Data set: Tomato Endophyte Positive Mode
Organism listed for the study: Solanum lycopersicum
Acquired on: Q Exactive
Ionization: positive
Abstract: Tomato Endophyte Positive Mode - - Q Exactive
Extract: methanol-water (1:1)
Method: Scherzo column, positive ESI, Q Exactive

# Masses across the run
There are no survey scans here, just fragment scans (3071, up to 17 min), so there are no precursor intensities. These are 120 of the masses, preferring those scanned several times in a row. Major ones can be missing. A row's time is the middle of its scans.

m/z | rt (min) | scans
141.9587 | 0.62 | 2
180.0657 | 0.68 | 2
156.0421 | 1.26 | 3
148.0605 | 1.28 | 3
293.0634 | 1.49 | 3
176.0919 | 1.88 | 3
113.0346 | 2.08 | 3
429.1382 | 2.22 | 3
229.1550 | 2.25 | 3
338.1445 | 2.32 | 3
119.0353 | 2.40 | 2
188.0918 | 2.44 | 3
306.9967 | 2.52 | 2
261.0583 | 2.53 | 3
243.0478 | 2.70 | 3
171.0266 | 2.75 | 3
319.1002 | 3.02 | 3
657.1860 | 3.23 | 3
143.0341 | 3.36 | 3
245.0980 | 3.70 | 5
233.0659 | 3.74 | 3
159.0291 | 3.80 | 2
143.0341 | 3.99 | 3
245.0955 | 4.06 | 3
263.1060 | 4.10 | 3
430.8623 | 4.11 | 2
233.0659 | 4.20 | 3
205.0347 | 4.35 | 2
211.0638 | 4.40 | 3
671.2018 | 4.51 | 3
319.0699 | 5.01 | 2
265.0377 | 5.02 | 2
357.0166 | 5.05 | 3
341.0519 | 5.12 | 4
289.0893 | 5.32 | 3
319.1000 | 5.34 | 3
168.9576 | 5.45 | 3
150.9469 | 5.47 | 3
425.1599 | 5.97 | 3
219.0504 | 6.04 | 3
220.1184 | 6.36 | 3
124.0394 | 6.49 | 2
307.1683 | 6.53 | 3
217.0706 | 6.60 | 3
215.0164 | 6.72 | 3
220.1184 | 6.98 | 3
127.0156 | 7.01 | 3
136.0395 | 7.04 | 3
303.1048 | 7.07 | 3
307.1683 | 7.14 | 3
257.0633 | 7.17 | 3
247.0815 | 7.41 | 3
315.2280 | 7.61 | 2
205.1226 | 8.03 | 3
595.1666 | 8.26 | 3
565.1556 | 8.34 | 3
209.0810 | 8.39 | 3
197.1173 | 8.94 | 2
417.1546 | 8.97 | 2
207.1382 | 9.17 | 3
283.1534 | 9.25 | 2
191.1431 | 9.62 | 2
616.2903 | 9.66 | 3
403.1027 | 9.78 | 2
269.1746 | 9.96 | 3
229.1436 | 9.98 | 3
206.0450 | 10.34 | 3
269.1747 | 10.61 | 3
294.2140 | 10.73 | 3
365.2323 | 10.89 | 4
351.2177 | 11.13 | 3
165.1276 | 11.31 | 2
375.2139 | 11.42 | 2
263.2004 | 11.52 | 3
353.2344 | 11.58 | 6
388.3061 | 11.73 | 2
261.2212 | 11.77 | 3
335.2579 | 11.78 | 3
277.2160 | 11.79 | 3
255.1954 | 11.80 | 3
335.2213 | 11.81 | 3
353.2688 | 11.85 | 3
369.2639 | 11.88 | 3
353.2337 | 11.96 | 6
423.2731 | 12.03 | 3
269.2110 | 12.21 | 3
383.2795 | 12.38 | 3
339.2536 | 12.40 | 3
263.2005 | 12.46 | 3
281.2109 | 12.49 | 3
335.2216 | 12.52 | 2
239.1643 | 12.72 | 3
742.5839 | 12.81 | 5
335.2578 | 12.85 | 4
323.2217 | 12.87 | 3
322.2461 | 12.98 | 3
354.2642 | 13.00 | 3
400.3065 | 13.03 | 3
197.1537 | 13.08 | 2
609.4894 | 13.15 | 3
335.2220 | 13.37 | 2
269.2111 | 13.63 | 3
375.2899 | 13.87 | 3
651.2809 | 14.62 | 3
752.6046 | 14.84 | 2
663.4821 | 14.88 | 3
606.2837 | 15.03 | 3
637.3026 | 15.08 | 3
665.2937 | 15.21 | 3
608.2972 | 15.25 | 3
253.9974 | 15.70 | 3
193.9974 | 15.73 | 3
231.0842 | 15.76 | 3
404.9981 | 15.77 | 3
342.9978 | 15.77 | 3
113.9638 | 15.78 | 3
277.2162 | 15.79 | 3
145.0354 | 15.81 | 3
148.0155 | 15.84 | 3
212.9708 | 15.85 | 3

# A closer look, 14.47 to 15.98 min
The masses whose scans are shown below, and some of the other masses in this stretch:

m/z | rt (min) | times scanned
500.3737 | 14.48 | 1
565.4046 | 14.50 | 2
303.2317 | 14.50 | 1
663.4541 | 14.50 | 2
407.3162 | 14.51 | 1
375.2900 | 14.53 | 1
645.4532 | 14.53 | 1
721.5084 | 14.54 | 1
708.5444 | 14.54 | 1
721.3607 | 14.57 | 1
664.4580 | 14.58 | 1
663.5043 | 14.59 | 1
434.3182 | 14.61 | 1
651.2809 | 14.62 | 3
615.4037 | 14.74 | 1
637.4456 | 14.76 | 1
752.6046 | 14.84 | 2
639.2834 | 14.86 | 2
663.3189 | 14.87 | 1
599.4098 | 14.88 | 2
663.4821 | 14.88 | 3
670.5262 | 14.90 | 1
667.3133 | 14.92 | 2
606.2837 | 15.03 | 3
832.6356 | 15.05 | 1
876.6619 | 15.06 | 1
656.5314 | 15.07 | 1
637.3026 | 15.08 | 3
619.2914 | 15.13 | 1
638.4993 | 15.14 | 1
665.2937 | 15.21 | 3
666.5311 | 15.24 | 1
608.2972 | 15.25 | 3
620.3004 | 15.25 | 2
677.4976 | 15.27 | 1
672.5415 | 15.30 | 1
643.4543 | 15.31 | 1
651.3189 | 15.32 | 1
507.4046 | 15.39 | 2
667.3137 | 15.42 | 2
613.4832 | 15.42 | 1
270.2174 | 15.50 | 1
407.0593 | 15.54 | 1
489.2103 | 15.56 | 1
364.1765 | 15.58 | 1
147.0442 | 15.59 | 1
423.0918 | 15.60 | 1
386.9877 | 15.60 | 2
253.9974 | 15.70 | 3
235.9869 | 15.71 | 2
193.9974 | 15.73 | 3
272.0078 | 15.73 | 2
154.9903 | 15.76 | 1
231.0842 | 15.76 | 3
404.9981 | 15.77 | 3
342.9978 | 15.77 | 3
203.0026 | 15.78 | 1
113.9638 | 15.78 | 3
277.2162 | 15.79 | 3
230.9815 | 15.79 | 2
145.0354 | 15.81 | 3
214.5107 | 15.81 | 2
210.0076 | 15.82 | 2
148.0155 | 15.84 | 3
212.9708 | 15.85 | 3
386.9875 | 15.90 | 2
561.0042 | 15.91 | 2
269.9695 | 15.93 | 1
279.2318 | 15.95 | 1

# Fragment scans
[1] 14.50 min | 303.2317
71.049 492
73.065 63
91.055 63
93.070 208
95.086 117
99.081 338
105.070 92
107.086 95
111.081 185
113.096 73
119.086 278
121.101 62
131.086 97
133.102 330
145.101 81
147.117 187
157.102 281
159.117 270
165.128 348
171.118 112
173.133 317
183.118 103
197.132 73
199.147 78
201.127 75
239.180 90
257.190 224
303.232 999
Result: Tentative composition C20H31O2+. Confidence 0.78.
Peak assignments: m/z 303.232 precursor; m/z 257.190 C18H25O+ (C2H6O lost); m/z 239.180 C18H23+; m/z 201.127 C14H17O+ (C6H14O lost); m/z 173.133 C13H17+ (C7H14O2 lost); m/z 171.118 C13H15+ (C7H16O2 lost); m/z 165.128 C11H17O+ (C9H14O lost); m/z 159.117 C12H15+ (C8H16O2 lost); m/z 157.102 C12H13+ (C8H18O2 lost); m/z 147.117 C11H15+ (C9H16O2 lost); m/z 145.101 C11H13+ (C9H18O2 lost); m/z 133.102 C10H13+ (C10H18O2 lost); m/z 131.086 C10H11+ (C10H20O2 lost); m/z 119.086 C9H11+ (C11H20O2 lost); m/z 113.096 C7H13O+ (C13H18O lost); m/z 111.081 C7H11O+ (C13H20O lost); m/z 107.086 C8H11+ (C12H20O2 lost); m/z 105.070 C8H9+ (C12H22O2 lost); m/z 99.081 C6H11O+; m/z 95.086 C7H11+; m/z 93.070 C7H9+; m/z 91.055 C7H7+; m/z 73.065 C4H9O+; m/z 71.049 C4H7O+

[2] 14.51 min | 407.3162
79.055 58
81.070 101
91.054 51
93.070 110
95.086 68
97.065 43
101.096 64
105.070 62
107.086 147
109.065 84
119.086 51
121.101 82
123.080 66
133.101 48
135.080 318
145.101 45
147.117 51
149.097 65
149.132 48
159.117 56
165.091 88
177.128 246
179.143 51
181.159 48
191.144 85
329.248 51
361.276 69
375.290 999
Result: Ion formula C25H43O4+; adduct and structure open. Confidence 0.97.
Peak assignments: m/z 375.290 C24H39O3+ (CH4O lost); m/z 329.248 C22H33O2+; m/z 191.144 C13H19O+; m/z 181.159 C12H21O+; m/z 179.143 C12H19O+; m/z 177.128 C12H17O+; m/z 165.091 C10H13O2+; m/z 159.117 C12H15+; m/z 149.132 C11H17+; m/z 149.097 C10H13O+; m/z 147.117 C11H15+; m/z 145.101 C11H13+; m/z 135.080 C9H11O+; m/z 133.101 C10H13+; m/z 123.080 C8H11O+; m/z 119.086 C9H11+; m/z 109.065 C7H9O+; m/z 107.086 C8H11+; m/z 105.070 C8H9+; m/z 101.096 C6H13O+; m/z 97.065 C6H9O+; m/z 95.086 C7H11+; m/z 93.070 C7H9+; m/z 91.054 C7H7+; m/z 81.070 C6H9+; m/z 79.055 C6H7+

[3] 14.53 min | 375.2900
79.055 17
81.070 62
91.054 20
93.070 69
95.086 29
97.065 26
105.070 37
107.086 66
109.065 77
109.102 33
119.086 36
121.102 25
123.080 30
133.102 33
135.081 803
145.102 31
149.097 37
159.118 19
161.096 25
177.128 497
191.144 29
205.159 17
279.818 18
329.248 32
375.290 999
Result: Ion formula C24H39O3+; adduct and structure open. Confidence 0.96.
Peak assignments: m/z 375.290 precursor; m/z 329.248 C22H33O2+ (C2H6O lost); m/z 177.128 C12H17O+ (C12H22O2 lost); m/z 149.097 C10H13O+; m/z 135.081 C9H11O+; m/z 133.102 C10H13+; m/z 119.086 C9H11+; m/z 109.102 C8H13+; m/z 109.065 C7H9O+; m/z 107.086 C8H11+; m/z 105.070 C8H9+; m/z 93.070 C7H9+; m/z 81.070 C6H9+

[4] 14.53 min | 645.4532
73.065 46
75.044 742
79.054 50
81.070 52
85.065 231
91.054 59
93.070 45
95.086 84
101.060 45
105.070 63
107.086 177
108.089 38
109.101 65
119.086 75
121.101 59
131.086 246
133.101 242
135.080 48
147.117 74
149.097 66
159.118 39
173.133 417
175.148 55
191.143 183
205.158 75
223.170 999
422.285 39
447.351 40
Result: Fragments with one fitting formula: 173.133 C13H17+, 149.097 C10H13O+, 147.117 C11H15+, 133.101 C10H13+, 131.086 C10H11+, 119.086 C9H11+, 109.101 C8H13+, 107.086 C8H11+, 105.070 C8H9+, 95.086 C7H11+, 91.054 C7H7+, 85.065 C5H9O+, 81.070 C6H9+, 79.054 C6H7+, 75.044 C3H7O2+. Tentative formulas, best first: C42H61O5+ 0.40. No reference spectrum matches.

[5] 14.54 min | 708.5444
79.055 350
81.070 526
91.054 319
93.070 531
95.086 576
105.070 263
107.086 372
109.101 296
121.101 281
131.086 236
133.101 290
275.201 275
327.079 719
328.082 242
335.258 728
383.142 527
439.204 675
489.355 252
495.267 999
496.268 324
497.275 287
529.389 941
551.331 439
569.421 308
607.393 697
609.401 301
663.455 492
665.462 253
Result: Fragments with one fitting formula: 133.101 C10H13+, 131.086 C10H11+, 109.101 C8H13+, 107.086 C8H11+, 105.070 C8H9+, 95.086 C7H11+, 93.070 C7H9+, 91.054 C7H7+, 81.070 C6H9+, 79.055 C6H7+. No confident formula. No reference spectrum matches.

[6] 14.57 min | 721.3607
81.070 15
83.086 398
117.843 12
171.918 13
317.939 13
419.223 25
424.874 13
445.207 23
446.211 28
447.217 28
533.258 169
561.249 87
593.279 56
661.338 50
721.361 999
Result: Neutral losses: C2H4O2 to 661.338. Fragments with one fitting formula: 83.086 C6H11+. No confident formula. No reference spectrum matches.

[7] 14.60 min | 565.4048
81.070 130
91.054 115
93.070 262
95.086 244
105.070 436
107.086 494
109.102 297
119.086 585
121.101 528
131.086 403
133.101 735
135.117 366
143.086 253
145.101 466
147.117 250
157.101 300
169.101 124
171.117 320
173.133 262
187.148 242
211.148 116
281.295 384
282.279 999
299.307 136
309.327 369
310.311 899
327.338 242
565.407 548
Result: Likely formula C40H52O2 ([M+H]+, ion C40H53O2+). Confidence 0.77.
Peak assignments: m/z 565.407 precursor; m/z 211.148 C16H19+; m/z 187.148 C14H19+; m/z 173.133 C13H17+; m/z 171.117 C13H15+; m/z 169.101 C13H13+; m/z 157.101 C12H13+; m/z 147.117 C11H15+; m/z 145.101 C11H13+; m/z 143.086 C11H11+; m/z 135.117 C10H15+; m/z 133.101 C10H13+; m/z 131.086 C10H11+; m/z 119.086 C9H11+; m/z 109.102 C8H13+; m/z 107.086 C8H11+; m/z 105.070 C8H9+; m/z 95.086 C7H11+; m/z 93.070 C7H9+; m/z 91.054 C7H7+; m/z 81.070 C6H9+
Candidates for C40H52O2 [M+H]+, with the chance of each: 15% Alloxanthin, CC(C#CC1=C(C)CC(O)CC1(C)C)=CC=CC(C)=CC=CC=C(C)C=CC=C(C)C#CC1=C(C)CC(O)CC1(C)C; 85% something else

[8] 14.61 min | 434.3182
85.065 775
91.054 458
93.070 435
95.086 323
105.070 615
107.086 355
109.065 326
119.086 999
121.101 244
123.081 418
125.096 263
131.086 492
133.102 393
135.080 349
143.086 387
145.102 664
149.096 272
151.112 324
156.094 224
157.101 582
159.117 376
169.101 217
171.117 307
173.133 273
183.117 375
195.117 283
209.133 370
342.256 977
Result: Fragments with one fitting formula: 173.133 C13H17+, 171.117 C13H15+, 169.101 C13H13+, 159.117 C12H15+, 157.101 C12H13+, 151.112 C10H15O+, 145.102 C11H13+, 143.086 C11H11+, 133.102 C10H13+, 131.086 C10H11+, 125.096 C8H13O+, 123.081 C8H11O+, 119.086 C9H11+, 107.086 C8H11+, 105.070 C8H9+, 95.086 C7H11+, 93.070 C7H9+, 91.054 C7H7+, 85.065 C5H9O+. Tentative formulas, best first: C26H45NO2P+ 0.13. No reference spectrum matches.

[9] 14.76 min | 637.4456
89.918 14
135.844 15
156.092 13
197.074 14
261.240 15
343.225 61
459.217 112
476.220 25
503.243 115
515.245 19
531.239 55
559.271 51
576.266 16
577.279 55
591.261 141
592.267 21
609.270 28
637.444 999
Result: Ion formula C38H62NaO6+; adduct and structure open. This ion alone may not settle the call.

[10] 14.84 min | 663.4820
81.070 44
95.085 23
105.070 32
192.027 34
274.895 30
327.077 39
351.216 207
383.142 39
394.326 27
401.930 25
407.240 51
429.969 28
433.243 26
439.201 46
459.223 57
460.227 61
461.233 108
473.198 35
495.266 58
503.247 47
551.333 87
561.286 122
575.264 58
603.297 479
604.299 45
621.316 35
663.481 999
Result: Ion formula C37H68NaO8+; adduct and structure open. A better scan would help confirm this.

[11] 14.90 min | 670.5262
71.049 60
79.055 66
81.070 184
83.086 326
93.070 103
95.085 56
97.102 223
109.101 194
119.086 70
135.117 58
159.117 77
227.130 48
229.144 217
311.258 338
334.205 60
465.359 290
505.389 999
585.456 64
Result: Fragments with one fitting formula: 159.117 C12H15+, 135.117 C10H15+, 119.086 C9H11+, 109.101 C8H13+, 97.102 C7H13+, 95.085 C7H11+, 93.070 C7H9+, 83.086 C6H11+, 81.070 C6H9+, 79.055 C6H7+, 71.049 C4H7O+. No confident formula. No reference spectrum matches.

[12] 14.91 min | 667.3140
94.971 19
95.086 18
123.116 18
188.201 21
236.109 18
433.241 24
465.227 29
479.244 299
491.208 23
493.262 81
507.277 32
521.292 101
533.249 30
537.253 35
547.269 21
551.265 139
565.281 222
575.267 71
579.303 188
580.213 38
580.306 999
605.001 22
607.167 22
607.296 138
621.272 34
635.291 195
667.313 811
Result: Tentative composition C38H43N4O7+. Confidence 0.57.
Peak assignments: m/z 667.313 precursor; m/z 580.306 C37H42NO5+ (CHN3O2 lost); m/z 575.267 C35H35N4O4+ (C3H8O3 lost); m/z 565.281 C34H37N4O4+ (C4H6O3 lost); m/z 551.265 C33H35N4O4+ (C5H8O3 lost)
Candidates for C38H42N4O7 [M+H]+, with the chance of each: 9% C=Cc1c2[nH]c(c1C)C=C1N=C(C(=C(O)C(=O)OC)C3=NC(=CC4=NC(=C2)C(C)=C4CC)C(C)=C3C(=O)OC)C(CCC(=O)OCC)C1C; 4% CCC1=C(C)C2=NC1=CC1=NC(=C(C(=O)C(=O)OC)C3=NC(=CC4=NC(=C2)C(CC)=C4C)C(C)C3CCCC(=O)OC)C(C(=O)OC)=C1C (in silico); 87% something else

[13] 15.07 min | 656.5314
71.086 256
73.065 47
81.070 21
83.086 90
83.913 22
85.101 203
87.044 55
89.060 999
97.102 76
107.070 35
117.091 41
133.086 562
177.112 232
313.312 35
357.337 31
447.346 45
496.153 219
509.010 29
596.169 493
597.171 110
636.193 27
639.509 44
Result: [M+NH4]+ of C34H70O10; a weak lead is CCCCCCCCCCCCCCCCOCCOCCOCCOCCOCCOCCOCCOCCOCCO or something close to it. Confidence 0.52. Class: Organooxygen compounds.
Peak assignments: m/z 117.091 C6H13O2+; m/z 97.102 C7H13+; m/z 87.044 C4H7O2+; m/z 85.101 C6H13+; m/z 83.086 C6H11+; m/z 73.065 C4H9O+; m/z 71.086 C5H11+
Candidates for C34H70O10 [M+NH4]+, with the chance of each: 40% CCCCCCCCCCCCCCCCOCCOCCOCCOCCOCCOCCOCCOCCOCCO; 60% something else

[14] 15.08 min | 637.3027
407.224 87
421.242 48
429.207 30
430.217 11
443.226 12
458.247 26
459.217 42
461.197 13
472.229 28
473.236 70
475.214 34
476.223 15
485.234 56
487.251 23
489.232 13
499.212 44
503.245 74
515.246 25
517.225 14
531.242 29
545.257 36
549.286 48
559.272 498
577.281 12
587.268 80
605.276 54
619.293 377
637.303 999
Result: Likely formula C37H40N4O6 ([M+H]+, ion C37H41N4O6+). Confidence 0.95. Class: Tetrapyrroles and derivatives.
Peak assignments: m/z 637.303 precursor; m/z 619.293 C37H39N4O5+ (H2O lost); m/z 605.276 C36H37N4O5+ (CH4O lost); m/z 587.268 C36H35N4O4+; m/z 559.272 C35H35N4O3+ (C2H6O3 lost); m/z 549.286 C34H37N4O3+ (C3H4O3 lost); m/z 545.257 C34H33N4O3+ (C3H8O3 lost); m/z 531.242 C33H31N4O3+ (C4H10O3 lost); m/z 499.212 C31H31O6+ (C6H10N4 lost); m/z 487.251 C32H31N4O+ (C5H10O5 lost); m/z 472.229 C33H30NO2+ (C4H11N3O4 lost)

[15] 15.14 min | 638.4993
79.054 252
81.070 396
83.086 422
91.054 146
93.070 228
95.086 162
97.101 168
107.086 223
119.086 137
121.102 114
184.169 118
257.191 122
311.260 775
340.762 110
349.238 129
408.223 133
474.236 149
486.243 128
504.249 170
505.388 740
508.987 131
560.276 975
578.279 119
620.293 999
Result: Fragments with one fitting formula: 119.086 C9H11+, 107.086 C8H11+, 97.101 C7H13+, 95.086 C7H11+, 93.070 C7H9+, 91.054 C7H7+, 83.086 C6H11+, 81.070 C6H9+, 79.054 C6H7+. No confident formula. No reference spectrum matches.

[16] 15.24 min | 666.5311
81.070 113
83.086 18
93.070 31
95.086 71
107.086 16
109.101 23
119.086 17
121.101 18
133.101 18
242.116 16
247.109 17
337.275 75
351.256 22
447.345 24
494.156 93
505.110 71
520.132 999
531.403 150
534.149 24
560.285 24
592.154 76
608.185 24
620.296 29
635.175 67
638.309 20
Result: Fragments with one fitting formula: 95.086 C7H11+, 81.070 C6H9+. No confident formula. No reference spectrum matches.

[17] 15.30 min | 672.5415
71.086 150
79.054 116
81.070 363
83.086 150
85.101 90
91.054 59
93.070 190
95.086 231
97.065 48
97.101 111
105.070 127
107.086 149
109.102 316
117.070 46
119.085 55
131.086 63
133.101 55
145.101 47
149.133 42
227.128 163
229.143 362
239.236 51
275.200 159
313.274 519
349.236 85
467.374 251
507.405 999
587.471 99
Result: Likely formula C38H70O8 ([M+NH4]+, ion C38H74NO8+). Confidence 0.88.
Peak assignments: m/z 467.374 C28H51O5+; m/z 349.236 C21H33O4+; m/z 313.274 C19H37O3+; m/z 275.200 C18H27O2+; m/z 229.143 C12H21O4+; m/z 227.128 C12H19O4+; m/z 149.133 C11H17+; m/z 145.101 C11H13+; m/z 133.101 C10H13+; m/z 131.086 C10H11+; m/z 119.085 C9H11+; m/z 117.070 C9H9+; m/z 109.102 C8H13+; m/z 107.086 C8H11+; m/z 105.070 C8H9+; m/z 97.101 C7H13+; m/z 97.065 C6H9O+; m/z 95.086 C7H11+; m/z 93.070 C7H9+; m/z 91.054 C7H7+; m/z 85.101 C6H13+; m/z 83.086 C6H11+; m/z 81.070 C6H9+; m/z 79.054 C6H7+; m/z 71.086 C5H11+

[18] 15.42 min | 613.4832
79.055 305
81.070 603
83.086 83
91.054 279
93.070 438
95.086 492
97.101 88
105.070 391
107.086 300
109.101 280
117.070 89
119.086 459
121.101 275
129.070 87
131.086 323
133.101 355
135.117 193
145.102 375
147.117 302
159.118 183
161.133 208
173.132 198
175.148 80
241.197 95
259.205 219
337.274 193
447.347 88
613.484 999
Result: Likely formula C39H64O5 ([M+H]+, ion C39H65O5+). Confidence 0.94.
Peak assignments: m/z 613.484 precursor; m/z 447.347 C28H47O4+ (C11H18O lost); m/z 337.274 C21H37O3+; m/z 259.205 C18H27O+; m/z 175.148 C13H19+; m/z 173.132 C13H17+; m/z 161.133 C12H17+; m/z 159.118 C12H15+; m/z 147.117 C11H15+; m/z 145.102 C11H13+; m/z 135.117 C10H15+; m/z 133.101 C10H13+; m/z 131.086 C10H11+; m/z 129.070 C10H9+; m/z 119.086 C9H11+; m/z 117.070 C9H9+; m/z 109.101 C8H13+; m/z 107.086 C8H11+; m/z 105.070 C8H9+; m/z 97.101 C7H13+; m/z 95.086 C7H11+; m/z 93.070 C7H9+; m/z 91.054 C7H7+; m/z 83.086 C6H11+; m/z 81.070 C6H9+; m/z 79.055 C6H7+

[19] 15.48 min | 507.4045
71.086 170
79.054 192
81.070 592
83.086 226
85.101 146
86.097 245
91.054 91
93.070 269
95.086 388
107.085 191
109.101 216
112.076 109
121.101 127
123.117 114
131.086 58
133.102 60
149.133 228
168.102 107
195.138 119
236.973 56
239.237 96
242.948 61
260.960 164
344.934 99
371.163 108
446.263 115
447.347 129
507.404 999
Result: Fragments with one fitting formula: 149.133 C11H17+, 133.102 C10H13+, 131.086 C10H11+, 123.117 C9H15+, 109.101 C8H13+, 107.085 C8H11+, 95.086 C7H11+, 93.070 C7H9+, 91.054 C7H7+, 86.097 C5H12N+, 85.101 C6H13+, 83.086 C6H11+, 81.070 C6H9+, 79.054 C6H7+, 71.086 C5H11+. No confident formula. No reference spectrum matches.

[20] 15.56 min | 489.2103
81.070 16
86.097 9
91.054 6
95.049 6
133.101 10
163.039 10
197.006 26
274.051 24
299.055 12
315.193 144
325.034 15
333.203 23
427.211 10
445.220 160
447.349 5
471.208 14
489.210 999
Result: Likely formula C24H34O9 ([M+Na]+, ion C24H34NaO9+). Confidence 0.88.
Peak assignments: m/z 489.210 precursor; m/z 445.220 C23H34NaO7+ (CO2 lost); m/z 427.211 C23H32NaO6+ (CH2O3 lost); m/z 333.203 C18H30NaO4+ (C6H4O5 lost); m/z 315.193 C18H28NaO3+ (C6H6O6 lost); m/z 197.006 C6H6NaO6+; m/z 163.039 C9H7O3+; m/z 133.101 C10H13+; m/z 81.070 C6H9+

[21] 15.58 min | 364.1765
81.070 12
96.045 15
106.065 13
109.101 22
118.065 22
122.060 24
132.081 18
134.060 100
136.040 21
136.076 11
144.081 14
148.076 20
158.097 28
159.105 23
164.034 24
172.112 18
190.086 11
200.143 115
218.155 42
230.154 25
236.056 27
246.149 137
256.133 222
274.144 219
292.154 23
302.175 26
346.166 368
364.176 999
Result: Tentative composition C19H26NO6+. Confidence 0.77.
Peak assignments: m/z 364.176 precursor; m/z 346.166 C19H24NO5+ (H2O lost); m/z 302.175 C18H24NO3+ (CH2O3 lost); m/z 292.154 C16H22NO4+ (C3H4O2 lost); m/z 274.144 C16H20NO3+ (C3H6O3 lost); m/z 256.133 C16H18NO2+ (C3H8O4 lost); m/z 246.149 C15H20NO2+ (C4H6O4 lost); m/z 236.056 C11H10NO5+ (C8H16O lost); m/z 230.154 C15H20NO+ (C4H6O5 lost); m/z 218.155 C14H20NO+ (C5H6O5 lost); m/z 200.143 C14H18N+ (C5H8O6 lost); m/z 172.112 C12H14N+ (C7H12O6 lost); m/z 164.034 C8H6NO3+; m/z 158.097 C11H12N+; m/z 148.076 C9H10NO+; m/z 136.040 C7H6NO2+; m/z 134.060 C8H8NO+; m/z 132.081 C9H10N+; m/z 122.060 C7H8NO+; m/z 118.065 C8H8N+; m/z 109.101 C8H13+; m/z 96.045 C5H6NO+

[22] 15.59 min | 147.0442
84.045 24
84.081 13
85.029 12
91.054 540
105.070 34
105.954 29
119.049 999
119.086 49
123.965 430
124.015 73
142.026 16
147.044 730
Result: Ion formula C9H7O2+; adduct and structure open. Confidence 1.00.
Peak assignments: m/z 147.044 precursor; m/z 119.049 C8H7O+ (CO lost); m/z 91.054 C7H7+ (C2O2 lost)

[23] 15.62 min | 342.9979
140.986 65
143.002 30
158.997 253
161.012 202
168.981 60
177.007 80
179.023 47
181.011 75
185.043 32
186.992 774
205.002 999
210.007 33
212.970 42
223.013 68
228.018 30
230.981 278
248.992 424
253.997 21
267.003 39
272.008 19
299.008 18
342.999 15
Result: Tentative formulas, best first: C14H9NaO7P+ 0.23. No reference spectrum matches.

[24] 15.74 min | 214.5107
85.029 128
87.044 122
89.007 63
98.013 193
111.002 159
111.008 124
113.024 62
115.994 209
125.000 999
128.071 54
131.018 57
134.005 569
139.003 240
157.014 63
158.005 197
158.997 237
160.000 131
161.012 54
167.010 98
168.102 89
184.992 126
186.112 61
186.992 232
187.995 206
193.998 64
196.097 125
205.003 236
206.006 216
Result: No confident formula. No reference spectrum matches.

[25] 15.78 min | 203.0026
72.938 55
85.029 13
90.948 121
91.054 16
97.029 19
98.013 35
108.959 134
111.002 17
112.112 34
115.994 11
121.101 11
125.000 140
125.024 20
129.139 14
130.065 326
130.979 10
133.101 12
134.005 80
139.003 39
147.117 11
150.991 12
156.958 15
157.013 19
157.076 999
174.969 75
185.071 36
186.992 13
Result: No confident formula. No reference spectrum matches.

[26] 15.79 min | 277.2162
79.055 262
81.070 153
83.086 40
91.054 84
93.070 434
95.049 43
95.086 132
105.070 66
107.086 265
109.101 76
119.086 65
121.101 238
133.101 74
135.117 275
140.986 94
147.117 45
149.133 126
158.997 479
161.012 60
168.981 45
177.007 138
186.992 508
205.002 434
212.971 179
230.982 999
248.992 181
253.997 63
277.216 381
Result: Likely formula C18H28O2 ([M+H]+, ion C18H29O2+). Much of the strong signal is not assigned to this ion.

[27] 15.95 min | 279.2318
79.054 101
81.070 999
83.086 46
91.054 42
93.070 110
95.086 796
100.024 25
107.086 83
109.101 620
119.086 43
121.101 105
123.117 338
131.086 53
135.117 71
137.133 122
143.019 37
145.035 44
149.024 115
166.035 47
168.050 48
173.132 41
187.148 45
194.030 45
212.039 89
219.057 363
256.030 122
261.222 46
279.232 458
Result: Likely the lipid FA 18:3 (C18H30O2, [M+H]+). Confidence 0.81.
Peak assignments: m/z 279.232 precursor; m/z 261.222 C18H29O+ (H2O lost); m/z 137.133 C10H17+ (C8H14O2 lost); m/z 135.117 C10H15+ (C8H16O2 lost); m/z 131.086 C10H11+; m/z 123.117 C9H15+ (C9H16O2 lost); m/z 119.086 C9H11+ (C9H20O2 lost); m/z 109.101 C8H13+ (C10H18O2 lost); m/z 107.086 C8H11+ (C10H20O2 lost); m/z 95.086 C7H11+ (C11H20O2 lost); m/z 93.070 C7H9+ (C11H22O2 lost); m/z 91.054 C7H7+ (C11H24O2 lost); m/z 83.086 C6H11+ (C12H20O2 lost); m/z 81.070 C6H9+ (C12H22O2 lost); m/z 79.054 C6H7+

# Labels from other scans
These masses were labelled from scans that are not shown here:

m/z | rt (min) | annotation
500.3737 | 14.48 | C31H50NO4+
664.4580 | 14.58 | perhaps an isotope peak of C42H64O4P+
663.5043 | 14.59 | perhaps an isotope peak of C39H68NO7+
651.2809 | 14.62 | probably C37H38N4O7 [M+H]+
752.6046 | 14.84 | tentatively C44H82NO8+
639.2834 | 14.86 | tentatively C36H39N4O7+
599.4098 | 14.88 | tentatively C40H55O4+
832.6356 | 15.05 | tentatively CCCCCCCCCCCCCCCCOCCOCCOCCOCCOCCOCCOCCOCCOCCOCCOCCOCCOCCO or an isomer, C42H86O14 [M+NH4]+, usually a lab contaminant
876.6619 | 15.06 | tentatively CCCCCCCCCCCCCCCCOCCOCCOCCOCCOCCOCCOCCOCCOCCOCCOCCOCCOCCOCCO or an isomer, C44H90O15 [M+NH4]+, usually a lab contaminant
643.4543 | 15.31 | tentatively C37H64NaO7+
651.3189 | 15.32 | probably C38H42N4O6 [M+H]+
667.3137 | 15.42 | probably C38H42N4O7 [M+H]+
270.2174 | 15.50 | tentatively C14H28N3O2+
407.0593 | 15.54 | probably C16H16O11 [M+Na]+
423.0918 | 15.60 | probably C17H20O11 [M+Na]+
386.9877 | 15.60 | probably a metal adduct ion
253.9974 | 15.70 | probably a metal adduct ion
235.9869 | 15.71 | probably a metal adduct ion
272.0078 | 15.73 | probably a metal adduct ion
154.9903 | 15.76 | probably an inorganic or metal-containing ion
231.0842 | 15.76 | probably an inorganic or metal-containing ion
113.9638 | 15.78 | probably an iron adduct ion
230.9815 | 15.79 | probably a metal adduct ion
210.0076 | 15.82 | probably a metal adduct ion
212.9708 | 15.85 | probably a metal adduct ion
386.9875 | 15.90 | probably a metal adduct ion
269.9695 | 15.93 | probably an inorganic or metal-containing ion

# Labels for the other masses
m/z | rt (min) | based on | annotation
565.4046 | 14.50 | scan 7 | probably C40H52O2 [M+H]+
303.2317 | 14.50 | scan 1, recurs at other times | tentatively C20H31O2+ (perhaps background, or a peak's tail)
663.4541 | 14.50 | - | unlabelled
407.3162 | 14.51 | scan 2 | C25H43O4+
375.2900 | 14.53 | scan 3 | C24H39O3+
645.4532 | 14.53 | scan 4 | unlabelled
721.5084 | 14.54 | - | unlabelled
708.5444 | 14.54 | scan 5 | unlabelled
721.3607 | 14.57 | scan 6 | unlabelled
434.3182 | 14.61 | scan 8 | unlabelled
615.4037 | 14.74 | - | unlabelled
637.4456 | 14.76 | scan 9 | probably C38H62NaO6+
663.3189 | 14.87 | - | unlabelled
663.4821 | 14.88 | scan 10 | probably C37H68NaO8+
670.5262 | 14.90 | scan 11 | unlabelled
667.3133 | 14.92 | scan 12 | tentatively C38H43N4O7+
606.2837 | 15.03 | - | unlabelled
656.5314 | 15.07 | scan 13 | tentatively CCCCCCCCCCCCCCCCOCCOCCOCCOCCOCCOCCOCCOCCOCCO or an isomer, C34H70O10 [M+NH4]+, usually a lab contaminant
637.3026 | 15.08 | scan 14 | probably C37H40N4O6 [M+H]+
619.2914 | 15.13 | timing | probably [M+H-H2O]+ of the molecule that gives 637.3026 (C37H40N4O6)
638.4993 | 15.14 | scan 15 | unlabelled
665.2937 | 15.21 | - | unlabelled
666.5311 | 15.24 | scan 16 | unlabelled
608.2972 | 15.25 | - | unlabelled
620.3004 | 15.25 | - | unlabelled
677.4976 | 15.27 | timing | probably [M+Na]+ of the molecule that gives 672.5415 (C38H70O8)
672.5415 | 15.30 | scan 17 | probably C38H70O8 [M+NH4]+
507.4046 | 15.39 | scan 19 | unlabelled
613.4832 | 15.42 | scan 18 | probably C39H64O5 [M+H]+
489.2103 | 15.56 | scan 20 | probably C24H34O9 [M+Na]+
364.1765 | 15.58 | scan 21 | tentatively C19H26NO6+
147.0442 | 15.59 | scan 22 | C9H7O2+
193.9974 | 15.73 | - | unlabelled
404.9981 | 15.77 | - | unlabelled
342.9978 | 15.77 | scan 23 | unlabelled
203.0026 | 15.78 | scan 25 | unlabelled
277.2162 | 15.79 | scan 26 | probably C18H28O2 [M+H]+ (the spectrum may be mixed)
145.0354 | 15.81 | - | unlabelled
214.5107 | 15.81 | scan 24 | unlabelled
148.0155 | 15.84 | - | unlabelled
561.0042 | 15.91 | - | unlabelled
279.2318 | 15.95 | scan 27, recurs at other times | likely FA 18:3, C18H30O2 [M+H]+ (perhaps background, or a peak's tail)

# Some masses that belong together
- At 15.08 min, 2 masses probably come from one molecule, C37H40N4O6: 637.3026 [M+H]+ and 619.2914 [M+H-H2O]+.
- At 15.30 min, 2 masses probably come from one molecule, C38H70O8: 672.5415 [M+NH4]+ and 677.4976 [M+Na]+.